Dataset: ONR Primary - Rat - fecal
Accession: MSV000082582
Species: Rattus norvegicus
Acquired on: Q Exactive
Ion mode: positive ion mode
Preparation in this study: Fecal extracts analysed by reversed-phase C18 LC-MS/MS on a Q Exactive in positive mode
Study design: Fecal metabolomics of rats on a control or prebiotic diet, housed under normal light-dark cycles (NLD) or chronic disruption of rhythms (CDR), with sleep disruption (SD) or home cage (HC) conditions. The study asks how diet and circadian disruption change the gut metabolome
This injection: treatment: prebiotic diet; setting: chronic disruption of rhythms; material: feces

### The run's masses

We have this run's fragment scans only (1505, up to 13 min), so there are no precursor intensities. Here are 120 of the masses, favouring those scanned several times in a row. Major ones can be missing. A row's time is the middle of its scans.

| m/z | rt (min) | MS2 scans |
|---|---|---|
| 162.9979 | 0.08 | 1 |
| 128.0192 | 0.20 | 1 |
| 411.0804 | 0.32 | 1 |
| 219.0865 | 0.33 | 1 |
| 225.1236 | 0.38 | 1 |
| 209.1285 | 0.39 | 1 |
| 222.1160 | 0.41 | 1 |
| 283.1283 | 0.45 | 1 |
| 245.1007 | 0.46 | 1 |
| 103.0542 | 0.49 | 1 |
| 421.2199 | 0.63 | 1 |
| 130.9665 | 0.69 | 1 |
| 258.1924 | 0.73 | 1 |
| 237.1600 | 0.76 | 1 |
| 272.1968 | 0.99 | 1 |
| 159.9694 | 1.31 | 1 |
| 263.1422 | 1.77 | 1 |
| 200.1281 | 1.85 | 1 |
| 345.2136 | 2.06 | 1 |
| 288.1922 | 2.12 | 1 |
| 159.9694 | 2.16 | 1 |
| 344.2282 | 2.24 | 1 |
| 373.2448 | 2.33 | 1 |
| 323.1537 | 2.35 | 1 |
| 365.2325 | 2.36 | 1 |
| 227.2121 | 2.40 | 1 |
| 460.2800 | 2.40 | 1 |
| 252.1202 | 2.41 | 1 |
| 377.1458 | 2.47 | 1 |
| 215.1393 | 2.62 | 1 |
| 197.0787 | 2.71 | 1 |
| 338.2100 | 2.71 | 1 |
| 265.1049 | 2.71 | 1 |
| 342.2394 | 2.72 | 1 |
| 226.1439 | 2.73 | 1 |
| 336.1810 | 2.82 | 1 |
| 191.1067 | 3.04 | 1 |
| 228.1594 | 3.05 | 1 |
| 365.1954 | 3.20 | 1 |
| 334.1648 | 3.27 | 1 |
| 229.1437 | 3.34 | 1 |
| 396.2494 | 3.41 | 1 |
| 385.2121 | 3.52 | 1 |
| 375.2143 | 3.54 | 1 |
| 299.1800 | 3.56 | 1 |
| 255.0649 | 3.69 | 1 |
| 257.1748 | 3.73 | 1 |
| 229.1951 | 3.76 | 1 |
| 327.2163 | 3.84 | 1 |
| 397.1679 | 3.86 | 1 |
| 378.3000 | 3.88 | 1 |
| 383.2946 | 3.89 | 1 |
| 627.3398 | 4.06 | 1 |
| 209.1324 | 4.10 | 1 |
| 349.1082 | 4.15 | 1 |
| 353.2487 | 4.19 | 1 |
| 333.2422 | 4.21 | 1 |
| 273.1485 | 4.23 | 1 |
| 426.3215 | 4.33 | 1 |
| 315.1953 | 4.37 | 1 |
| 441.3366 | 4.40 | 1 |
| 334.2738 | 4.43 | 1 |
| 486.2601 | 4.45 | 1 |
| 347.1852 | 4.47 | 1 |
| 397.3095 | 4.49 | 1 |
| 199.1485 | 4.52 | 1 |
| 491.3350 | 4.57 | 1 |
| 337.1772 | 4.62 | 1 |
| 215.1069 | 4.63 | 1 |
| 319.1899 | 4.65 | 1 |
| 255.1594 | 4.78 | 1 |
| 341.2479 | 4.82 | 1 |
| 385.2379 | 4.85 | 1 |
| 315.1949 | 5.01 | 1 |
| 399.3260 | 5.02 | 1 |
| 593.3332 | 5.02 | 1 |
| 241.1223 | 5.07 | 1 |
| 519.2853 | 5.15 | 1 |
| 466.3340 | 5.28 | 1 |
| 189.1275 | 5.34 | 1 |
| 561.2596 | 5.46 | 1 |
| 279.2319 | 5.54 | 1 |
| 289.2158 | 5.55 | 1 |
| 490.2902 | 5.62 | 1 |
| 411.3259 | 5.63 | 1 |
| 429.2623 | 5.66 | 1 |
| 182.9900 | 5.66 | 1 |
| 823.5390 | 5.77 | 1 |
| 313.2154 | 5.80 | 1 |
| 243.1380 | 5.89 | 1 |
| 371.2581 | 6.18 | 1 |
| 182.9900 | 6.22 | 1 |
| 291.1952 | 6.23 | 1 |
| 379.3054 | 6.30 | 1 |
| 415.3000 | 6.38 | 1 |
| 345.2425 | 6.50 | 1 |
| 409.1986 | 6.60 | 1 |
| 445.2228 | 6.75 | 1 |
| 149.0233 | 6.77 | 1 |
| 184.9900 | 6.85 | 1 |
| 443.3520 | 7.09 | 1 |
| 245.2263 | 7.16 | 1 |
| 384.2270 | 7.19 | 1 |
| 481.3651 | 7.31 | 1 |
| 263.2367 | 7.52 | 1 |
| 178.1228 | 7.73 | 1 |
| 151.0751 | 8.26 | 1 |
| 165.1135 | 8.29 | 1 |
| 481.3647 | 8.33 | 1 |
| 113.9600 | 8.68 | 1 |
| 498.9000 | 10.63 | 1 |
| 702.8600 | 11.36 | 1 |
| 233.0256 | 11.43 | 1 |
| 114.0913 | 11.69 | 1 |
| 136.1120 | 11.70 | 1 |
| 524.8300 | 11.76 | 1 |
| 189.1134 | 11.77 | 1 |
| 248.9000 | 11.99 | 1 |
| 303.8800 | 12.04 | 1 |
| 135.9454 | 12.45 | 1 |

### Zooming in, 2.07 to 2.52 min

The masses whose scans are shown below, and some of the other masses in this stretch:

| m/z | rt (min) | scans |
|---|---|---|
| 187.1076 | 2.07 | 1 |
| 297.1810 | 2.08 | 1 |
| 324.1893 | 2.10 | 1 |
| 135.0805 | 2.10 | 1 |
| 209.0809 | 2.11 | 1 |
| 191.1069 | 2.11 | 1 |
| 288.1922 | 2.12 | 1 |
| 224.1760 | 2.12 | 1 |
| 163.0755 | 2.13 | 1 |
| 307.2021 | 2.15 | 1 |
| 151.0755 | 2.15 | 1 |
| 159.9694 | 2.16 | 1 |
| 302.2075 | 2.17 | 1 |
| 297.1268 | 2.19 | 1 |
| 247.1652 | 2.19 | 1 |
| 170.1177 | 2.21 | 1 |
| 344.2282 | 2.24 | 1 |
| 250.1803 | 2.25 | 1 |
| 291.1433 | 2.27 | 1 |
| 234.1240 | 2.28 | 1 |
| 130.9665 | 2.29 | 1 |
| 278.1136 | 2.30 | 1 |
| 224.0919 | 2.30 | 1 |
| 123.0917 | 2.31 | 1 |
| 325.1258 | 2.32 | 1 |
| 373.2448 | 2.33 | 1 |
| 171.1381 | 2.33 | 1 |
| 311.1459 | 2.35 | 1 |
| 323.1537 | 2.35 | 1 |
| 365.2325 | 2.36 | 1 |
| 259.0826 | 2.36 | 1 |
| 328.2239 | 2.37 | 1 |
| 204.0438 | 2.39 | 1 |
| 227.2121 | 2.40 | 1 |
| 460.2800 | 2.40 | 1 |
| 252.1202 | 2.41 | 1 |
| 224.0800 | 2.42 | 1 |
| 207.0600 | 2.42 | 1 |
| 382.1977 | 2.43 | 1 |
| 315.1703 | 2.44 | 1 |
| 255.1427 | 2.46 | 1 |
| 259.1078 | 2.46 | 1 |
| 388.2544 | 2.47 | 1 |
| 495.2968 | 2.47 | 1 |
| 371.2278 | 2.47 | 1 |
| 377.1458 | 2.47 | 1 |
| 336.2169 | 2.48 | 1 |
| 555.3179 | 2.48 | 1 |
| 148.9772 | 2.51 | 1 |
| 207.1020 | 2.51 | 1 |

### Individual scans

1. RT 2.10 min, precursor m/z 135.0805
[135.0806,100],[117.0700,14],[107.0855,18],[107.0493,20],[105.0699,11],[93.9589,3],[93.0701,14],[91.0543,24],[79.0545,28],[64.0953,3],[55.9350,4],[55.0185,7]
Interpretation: The ion is C9H11O+.
Peak formulas, by exact mass: 55.0185 C3H3O+; 79.0545 C6H7+; 91.0543 C7H7+; 93.0701 C7H9+; 105.0699 C8H9+; 107.0493 C7H7O+; 107.0855 C8H11+; 117.0700 C9H9+; 135.0806 C9H11O+ (precursor)

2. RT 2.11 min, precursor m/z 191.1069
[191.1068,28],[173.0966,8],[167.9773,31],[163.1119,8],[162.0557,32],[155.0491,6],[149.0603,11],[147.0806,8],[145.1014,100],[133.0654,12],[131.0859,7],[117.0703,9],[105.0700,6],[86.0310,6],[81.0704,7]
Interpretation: The ion is C12H15O2+. Possibly formed in the source.
Peak formulas, by exact mass: 81.0704 C6H9+; 105.0700 C8H9+; 117.0703 C9H9+; 131.0859 C10H11+; 133.0654 C9H9O+; 145.1014 C11H13+; 147.0806 C10H11O+; 149.0603 C9H9O2+; 163.1119 C11H15O+; 173.0966 C12H13O+; 191.1068 C12H15O2+ (precursor)

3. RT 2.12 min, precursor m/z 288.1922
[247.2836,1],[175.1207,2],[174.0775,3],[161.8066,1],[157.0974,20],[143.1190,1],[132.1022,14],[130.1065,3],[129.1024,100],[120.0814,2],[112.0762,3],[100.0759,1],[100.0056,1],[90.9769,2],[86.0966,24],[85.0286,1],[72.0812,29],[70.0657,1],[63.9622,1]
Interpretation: Ion C13H26N3O4+, likely [M+H]+ of C13H25N3O4; structure open. Class: Carboxylic acids and derivatives.
Peak formulas, by exact mass: 72.0812 C4H10N+; 86.0966 C5H12N+; 129.1024 C6H13N2O+; 132.1022 C6H14NO2+; 157.0974 C7H13N2O2+
Structure candidates for C13H25N3O4 [M+H]+, most likely first: 0.32 Gly-Val-Leu, CC(C)CC(NC(=O)C(NC(=O)CN)C(C)C)C(=O)O; 0.07 Gly-Val-Ile, CCC(C)C(NC(=O)C(NC(=O)CN)C(C)C)C(=O)O; 0.61 none of these

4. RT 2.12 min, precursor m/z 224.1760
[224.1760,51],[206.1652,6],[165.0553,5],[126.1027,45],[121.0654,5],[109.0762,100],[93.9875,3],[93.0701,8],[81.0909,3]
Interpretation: Ion C12H22N3O+, likely [M+H]+ of C12H21N3O; structure open.
Peak formulas, by exact mass: 93.0701 C7H9+; 109.0762 C6H9N2+; 121.0654 C8H9O+; 126.1027 C6H12N3+; 206.1652 C12H20N3+; 224.1760 C12H22N3O+ (precursor)

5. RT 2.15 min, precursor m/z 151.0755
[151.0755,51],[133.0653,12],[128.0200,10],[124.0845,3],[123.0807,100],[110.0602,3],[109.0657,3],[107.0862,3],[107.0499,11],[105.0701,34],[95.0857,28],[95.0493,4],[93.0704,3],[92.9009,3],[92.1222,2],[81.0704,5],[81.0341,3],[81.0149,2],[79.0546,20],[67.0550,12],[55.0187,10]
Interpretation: The ion is C9H11O2+.
Peak formulas, by exact mass: 55.0187 C3H3O+; 67.0550 C5H7+; 79.0546 C6H7+; 81.0704 C6H9+; 95.0857 C7H11+; 105.0701 C8H9+; 107.0499 C7H7O+; 123.0807 C8H11O+; 133.0653 C9H9O+; 151.0755 C9H11O2+ (precursor)
Structure candidates for C9H12O3 [M+H-H2O]+, most likely first: 0.12 4-(cyclopenten-1-yl)-4-oxobutanoic acid, O=C(O)CCC(=O)C1=CCCC1; 0.08 3-(4-oxocyclohex-2-en-1-yl)propanoic acid, O=C(O)CCC1C=CC(=O)CC1; 0.80 none of these

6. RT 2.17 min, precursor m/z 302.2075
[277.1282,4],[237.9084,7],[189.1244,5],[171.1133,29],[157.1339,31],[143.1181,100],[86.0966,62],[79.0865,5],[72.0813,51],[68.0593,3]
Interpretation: Ion C14H28N3O4+, likely [M+H]+ of C14H27N3O4; structure open.
Peak formulas, by exact mass: 72.0813 C4H10N+; 86.0966 C5H12N+; 143.1181 C7H15N2O+; 157.1339 C8H17N2O+; 171.1133 C8H15N2O2+; 189.1244 C8H17N2O3+
Structure candidates for C14H27N3O4 [M+H]+, most likely first: 0.17 Ala-Val-Ile, CCC(C)C(NC(=O)C(NC(=O)C(C)N)C(C)C)C(=O)O; 0.12 Ala-Val-Leu, CC(C)CC(NC(=O)C(NC(=O)C(C)N)C(C)C)C(=O)O; 0.71 none of these

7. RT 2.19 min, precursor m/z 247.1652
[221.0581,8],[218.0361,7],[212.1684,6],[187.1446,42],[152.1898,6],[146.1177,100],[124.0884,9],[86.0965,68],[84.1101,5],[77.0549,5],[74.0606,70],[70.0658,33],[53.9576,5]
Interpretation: Ion C11H23N2O4+, likely [M+H]+ of C11H22N2O4; structure open.
Peak formulas, by exact mass: 70.0658 C4H8N+; 74.0606 C3H8NO+; 86.0965 C5H12N+; 146.1177 C7H16NO2+; 187.1446 C9H19N2O2+
Structure candidates for C11H22N2O4 [M+H]+, most likely first: 0.10 COC(=O)C(CC(C)C)NC(=O)C(N)C(C)O (in silico); 0.03 CCC(C)C(NC(=O)C(N)C(C)O)C(=O)OC (in silico); 0.87 none of these

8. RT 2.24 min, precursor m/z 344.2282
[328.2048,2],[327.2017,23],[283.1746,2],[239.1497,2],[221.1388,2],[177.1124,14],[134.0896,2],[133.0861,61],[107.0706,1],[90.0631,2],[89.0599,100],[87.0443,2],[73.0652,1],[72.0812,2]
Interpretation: heptaethylene glycol, OCCOCCOCCOCCOCCOCCOCCO; C14H30O8, [M+NH4]+. No standard was run. Class: Organooxygen compounds.
Peak formulas, by exact mass: 89.0599 C4H9O2+; 133.0861 C6H13O3+; 177.1124 C8H17O4+; 327.2017 C14H31O8+
Structure candidates for C14H30O8 [M+NH4]+, most likely first: 0.96 heptaethylene glycol, OCCOCCOCCOCCOCCOCCOCCO; 0.04 none of these

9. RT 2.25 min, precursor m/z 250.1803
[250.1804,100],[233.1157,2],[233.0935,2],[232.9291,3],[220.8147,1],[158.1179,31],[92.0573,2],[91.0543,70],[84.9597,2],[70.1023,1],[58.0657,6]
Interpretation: Ion C15H24NO2+, likely [M]+ of C15H24NO2; structure open. Class: Benzene and substituted derivatives.
Peak formulas, by exact mass: 58.0657 C3H8N+; 91.0543 C7H7+; 158.1179 C8H16NO2+; 250.1804 C15H24NO2+ (precursor)
Structure candidates for C15H24NO2 [M]+, most likely first: 0.23 C[N+](C)(CCCCCC(=O)O)Cc1ccccc1 (in silico); 0.77 none of these

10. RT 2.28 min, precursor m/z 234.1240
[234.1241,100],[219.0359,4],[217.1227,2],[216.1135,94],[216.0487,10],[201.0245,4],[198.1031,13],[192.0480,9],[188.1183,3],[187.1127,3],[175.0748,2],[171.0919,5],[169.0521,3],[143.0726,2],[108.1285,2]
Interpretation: Best ion formula, uncertain: C12H16N3O2+.
Peak formulas, by exact mass: 171.0919 C11H11N2+; 198.1031 C12H12N3+; 216.1135 C12H14N3O+; 234.1241 C12H16N3O2+ (precursor)

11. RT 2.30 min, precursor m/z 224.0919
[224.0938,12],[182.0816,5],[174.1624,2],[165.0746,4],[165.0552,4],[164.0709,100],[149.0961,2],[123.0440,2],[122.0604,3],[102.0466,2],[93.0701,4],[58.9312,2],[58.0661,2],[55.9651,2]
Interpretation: The ion is C11H14NO4+.
Peak formulas, by exact mass: 164.0709 C9H10NO2+; 165.0552 C9H9O3+; 182.0816 C9H12NO3+; 224.0938 C11H14NO4+ (precursor)

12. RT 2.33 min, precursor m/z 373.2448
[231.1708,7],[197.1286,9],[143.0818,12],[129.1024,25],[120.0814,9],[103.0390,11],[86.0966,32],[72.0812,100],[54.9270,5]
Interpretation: Ion C17H33N4O5+, likely [M+H]+ of C17H32N4O5; structure open. Class: Polypeptides.
Peak formulas, by exact mass: 72.0812 C4H10N+; 86.0966 C5H12N+; 103.0390 C4H7O3+; 120.0814 C8H10N+; 129.1024 C6H13N2O+; 143.0818 C6H11N2O2+; 197.1286 C10H17N2O2+; 231.1708 C11H23N2O3+

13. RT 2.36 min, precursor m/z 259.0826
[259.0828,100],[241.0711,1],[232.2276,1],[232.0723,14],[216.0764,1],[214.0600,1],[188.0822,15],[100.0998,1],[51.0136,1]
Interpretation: Ion C12H11N4O3+, likely [M+H]+ of C12H10N4O3; structure open. Class: Pteridines and derivatives.
Peak formulas, by exact mass: 188.0822 C10H10N3O+; 216.0764 C11H10N3O2+; 232.0723 C11H10N3O3+; 259.0828 C12H11N4O3+ (precursor)
Structure candidates for C12H10N4O3 [M+H]+, most likely first: 0.10 8-methoxy-7-methyl-1H-benzo[g]pteridine-2,4-dione, COc1cc2nc3[nH]c(=O)[nH]c(=O)c3nc2cc1C; 0.07 11-hydroxylumichrome, Cc1cc2nc3[nH]c(=O)[nH]c(=O)c3nc2cc1CO; 0.83 none of these

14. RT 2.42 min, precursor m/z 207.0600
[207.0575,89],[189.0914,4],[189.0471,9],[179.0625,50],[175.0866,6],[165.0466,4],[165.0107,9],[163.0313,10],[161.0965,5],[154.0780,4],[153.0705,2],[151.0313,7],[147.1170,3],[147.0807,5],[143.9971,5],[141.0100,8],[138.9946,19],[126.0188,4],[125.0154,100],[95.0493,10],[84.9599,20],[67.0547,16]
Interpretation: The ion is C12H12ClO+. Class: Benzene and substituted derivatives.
Peak formulas, by exact mass: 67.0547 C5H7+; 95.0493 C6H7O+; 125.0154 C7H6Cl+; 138.9946 C7H4ClO+; 141.0100 C7H6ClO+; 147.0807 C10H11O+; 151.0313 C9H8Cl+; 163.0313 C10H8Cl+; 165.0107 C9H6ClO+; 165.0466 C10H10Cl+; 179.0625 C11H12Cl+; 189.0471 C12H10Cl+; 207.0575 C12H12ClO+ (precursor)

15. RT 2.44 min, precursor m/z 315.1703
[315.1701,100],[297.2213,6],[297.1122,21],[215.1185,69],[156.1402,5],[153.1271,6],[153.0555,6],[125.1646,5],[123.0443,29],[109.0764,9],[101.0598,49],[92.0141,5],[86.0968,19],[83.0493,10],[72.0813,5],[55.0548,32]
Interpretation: Best ion formula, uncertain: C18H23N2O3+.
Peak formulas, by exact mass: 55.0548 C4H7+; 72.0813 C4H10N+; 83.0493 C5H7O+; 86.0968 C5H12N+; 101.0598 C5H9O2+; 109.0764 C6H9N2+; 123.0443 C7H7O2+; 153.0555 C8H9O3+; 153.1271 C10H17O+; 215.1185 C13H15N2O+; 315.1701 C18H23N2O3+ (precursor)

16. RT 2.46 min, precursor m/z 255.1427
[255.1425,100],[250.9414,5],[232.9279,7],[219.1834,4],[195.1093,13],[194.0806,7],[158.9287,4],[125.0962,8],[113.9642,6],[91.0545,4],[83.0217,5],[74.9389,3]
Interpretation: Fragments with one fitting formula: 125.0962 C8H13O+, 91.0545 C7H7+. Formula: undetermined. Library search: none.

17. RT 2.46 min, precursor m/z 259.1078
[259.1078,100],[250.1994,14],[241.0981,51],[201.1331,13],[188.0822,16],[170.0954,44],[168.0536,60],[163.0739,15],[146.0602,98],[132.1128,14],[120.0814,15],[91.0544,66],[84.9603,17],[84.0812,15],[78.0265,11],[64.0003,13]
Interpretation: Ion C14H15N2O3+, likely [M+H]+ of C14H14N2O3; structure open.
Peak formulas, by exact mass: 84.0812 C5H10N+; 91.0544 C7H7+; 120.0814 C8H10N+; 146.0602 C9H8NO+; 168.0536 C7H8N2O3+•; 241.0981 C14H13N2O2+; 259.1078 C14H15N2O3+ (precursor)

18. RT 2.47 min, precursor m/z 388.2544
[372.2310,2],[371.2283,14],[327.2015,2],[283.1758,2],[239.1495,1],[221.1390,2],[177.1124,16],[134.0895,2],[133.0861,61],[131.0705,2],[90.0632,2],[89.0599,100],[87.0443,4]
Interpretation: Octaethylene glycol, OCCOCCOCCOCCOCCOCCOCCOCCO; C16H34O9, [M+NH4]+. No standard was run. Class: Organooxygen compounds.
Peak formulas, by exact mass: 87.0443 C4H7O2+; 89.0599 C4H9O2+; 133.0861 C6H13O3+; 177.1124 C8H17O4+; 371.2283 C16H35O9+
Structure candidates for C16H34O9 [M+NH4]+, most likely first: 0.90 Octaethylene glycol, OCCOCCOCCOCCOCCOCCOCCOCCO; 0.10 none of these

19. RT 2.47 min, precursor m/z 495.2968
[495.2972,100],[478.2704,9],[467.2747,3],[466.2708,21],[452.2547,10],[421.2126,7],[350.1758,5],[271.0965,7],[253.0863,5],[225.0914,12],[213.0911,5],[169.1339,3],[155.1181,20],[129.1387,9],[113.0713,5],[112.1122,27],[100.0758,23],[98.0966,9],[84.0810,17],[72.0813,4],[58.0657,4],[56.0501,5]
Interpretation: Ion C28H39N4O4+, likely [M+H]+ of C28H38N4O4; structure open. Class: Macrolactams.
Peak formulas, by exact mass: 56.0501 C3H6N+; 58.0657 C3H8N+; 72.0813 C4H10N+; 84.0810 C5H10N+; 98.0966 C6H12N+; 100.0758 C5H10NO+; 112.1122 C7H14N+; 113.0713 C5H9N2O+; 129.1387 C7H17N2+; 155.1181 C8H15N2O+; 169.1339 C9H17N2O+; 213.0911 C14H13O2+; 225.0914 C15H13O2+; 253.0863 C16H13O3+; 271.0965 C16H15O4+; 350.1758 C22H24NO3+; 421.2126 C25H29N2O4+; 452.2547 C26H34N3O4+; 466.2708 C27H36N3O4+; 478.2704 C28H36N3O4+; 495.2972 C28H39N4O4+ (precursor)
Structure candidates for C28H38N4O4 [M+H]+, most likely first: 0.18 O=C1CC2NCCCNCCCCN(CCCN1)C(=O)CCc1ccc(O)c(c1)Oc1ccc2cc1 (in silico); 0.82 none of these

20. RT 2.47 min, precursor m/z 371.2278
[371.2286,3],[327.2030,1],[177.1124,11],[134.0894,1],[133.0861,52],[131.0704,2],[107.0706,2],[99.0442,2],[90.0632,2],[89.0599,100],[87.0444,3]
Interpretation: Elutes with scan 18, and together they fit one molecule, C16H34O9, as [M+NH4]+ there and [M+H]+ here. Octaethylene glycol, OCCOCCOCCOCCOCCOCCOCCOCCO; C16H34O9, [M+H]+. No standard was run. Class: Organooxygen compounds.
Peak formulas, by exact mass: 89.0599 C4H9O2+; 133.0861 C6H13O3+; 177.1124 C8H17O4+; 371.2286 C16H35O9+ (precursor)
Structure candidates for C16H34O9 [M+H]+, most likely first: 0.92 Octaethylene glycol, OCCOCCOCCOCCOCCOCCOCCOCCO; 0.08 none of these

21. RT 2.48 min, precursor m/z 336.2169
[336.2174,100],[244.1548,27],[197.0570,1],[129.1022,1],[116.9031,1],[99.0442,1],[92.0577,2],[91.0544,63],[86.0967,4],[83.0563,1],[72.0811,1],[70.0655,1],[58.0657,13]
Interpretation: Best ion formula, uncertain: C19H30NO4+.
Peak formulas, by exact mass: 58.0657 C3H8N+; 86.0967 C5H12N+; 91.0544 C7H7+; 244.1548 C12H22NO4+; 336.2174 C19H30NO4+ (precursor)

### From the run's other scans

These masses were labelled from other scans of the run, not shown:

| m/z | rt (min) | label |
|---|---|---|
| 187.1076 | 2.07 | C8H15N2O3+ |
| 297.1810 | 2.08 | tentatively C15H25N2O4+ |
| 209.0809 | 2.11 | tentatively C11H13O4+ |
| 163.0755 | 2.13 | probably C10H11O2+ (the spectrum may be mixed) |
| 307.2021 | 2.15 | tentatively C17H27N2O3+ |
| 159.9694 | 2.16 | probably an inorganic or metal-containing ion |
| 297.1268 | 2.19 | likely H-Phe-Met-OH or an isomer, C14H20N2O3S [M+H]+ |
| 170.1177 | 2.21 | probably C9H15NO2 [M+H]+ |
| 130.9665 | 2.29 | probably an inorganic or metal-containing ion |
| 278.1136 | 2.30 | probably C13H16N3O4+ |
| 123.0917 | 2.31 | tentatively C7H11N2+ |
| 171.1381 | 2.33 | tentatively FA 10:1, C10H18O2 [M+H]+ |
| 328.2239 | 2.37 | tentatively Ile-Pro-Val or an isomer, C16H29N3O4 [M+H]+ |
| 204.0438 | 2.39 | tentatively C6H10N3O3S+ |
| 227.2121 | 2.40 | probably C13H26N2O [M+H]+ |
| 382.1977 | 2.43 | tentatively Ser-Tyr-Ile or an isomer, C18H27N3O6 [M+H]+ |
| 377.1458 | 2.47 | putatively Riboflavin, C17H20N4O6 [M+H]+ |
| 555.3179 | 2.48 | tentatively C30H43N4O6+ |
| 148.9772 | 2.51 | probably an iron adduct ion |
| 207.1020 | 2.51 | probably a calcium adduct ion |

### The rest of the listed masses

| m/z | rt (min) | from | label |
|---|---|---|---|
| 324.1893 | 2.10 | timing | probably [M+Na]+ of the molecule that gives 302.2075 (C14H27N3O4) |
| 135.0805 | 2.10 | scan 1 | C9H11O+ |
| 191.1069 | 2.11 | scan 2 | C12H15O2+ |
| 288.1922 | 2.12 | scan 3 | probably C13H25N3O4 [M+H]+ |
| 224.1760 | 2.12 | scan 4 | probably C12H21N3O [M+H]+ |
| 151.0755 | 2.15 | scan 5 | C9H11O2+ |
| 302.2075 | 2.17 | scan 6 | probably C14H27N3O4 [M+H]+ |
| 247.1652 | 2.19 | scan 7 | probably C11H22N2O4 [M+H]+ |
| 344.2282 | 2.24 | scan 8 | heptaethylene glycol, C14H30O8 [M+NH4]+, usually a lab contaminant |
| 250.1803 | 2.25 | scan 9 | probably C15H24NO2 [M]+ |
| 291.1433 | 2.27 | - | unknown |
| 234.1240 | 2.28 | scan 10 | tentatively C12H16N3O2+ |
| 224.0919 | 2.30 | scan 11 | C11H14NO4+ |
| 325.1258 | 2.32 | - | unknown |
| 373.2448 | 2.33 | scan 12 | probably C17H32N4O5 [M+H]+ |
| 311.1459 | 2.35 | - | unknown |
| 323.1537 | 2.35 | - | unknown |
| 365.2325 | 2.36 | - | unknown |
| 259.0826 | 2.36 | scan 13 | probably C12H10N4O3 [M+H]+ |
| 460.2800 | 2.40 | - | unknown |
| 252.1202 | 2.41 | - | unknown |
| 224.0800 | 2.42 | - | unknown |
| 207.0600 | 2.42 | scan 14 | C12H12ClO+ |
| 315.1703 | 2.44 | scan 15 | tentatively C18H23N2O3+ |
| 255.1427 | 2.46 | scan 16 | unknown |
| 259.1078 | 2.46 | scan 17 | probably C14H14N2O3 [M+H]+ |
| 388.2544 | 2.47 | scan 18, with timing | probably [M+NH4]+ of the molecule that gives 371.2278 (Octaethylene glycol), usually a lab contaminant |
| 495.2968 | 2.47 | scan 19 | probably C28H38N4O4 [M+H]+ |
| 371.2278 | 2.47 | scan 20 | Octaethylene glycol, C16H34O9 [M+H]+, usually a lab contaminant |
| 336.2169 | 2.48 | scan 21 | tentatively C19H30NO4+ |

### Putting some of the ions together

- At 2.17 min, 2 masses probably come from one molecule, C14H27N3O4: 302.2075 [M+H]+ and 324.1893 [M+Na]+.
- At 2.47 min, 2 masses probably come from one molecule, Octaethylene glycol (C16H34O9), usually a lab contaminant: 371.2278 [M+H]+ and 388.2544 [M+NH4]+.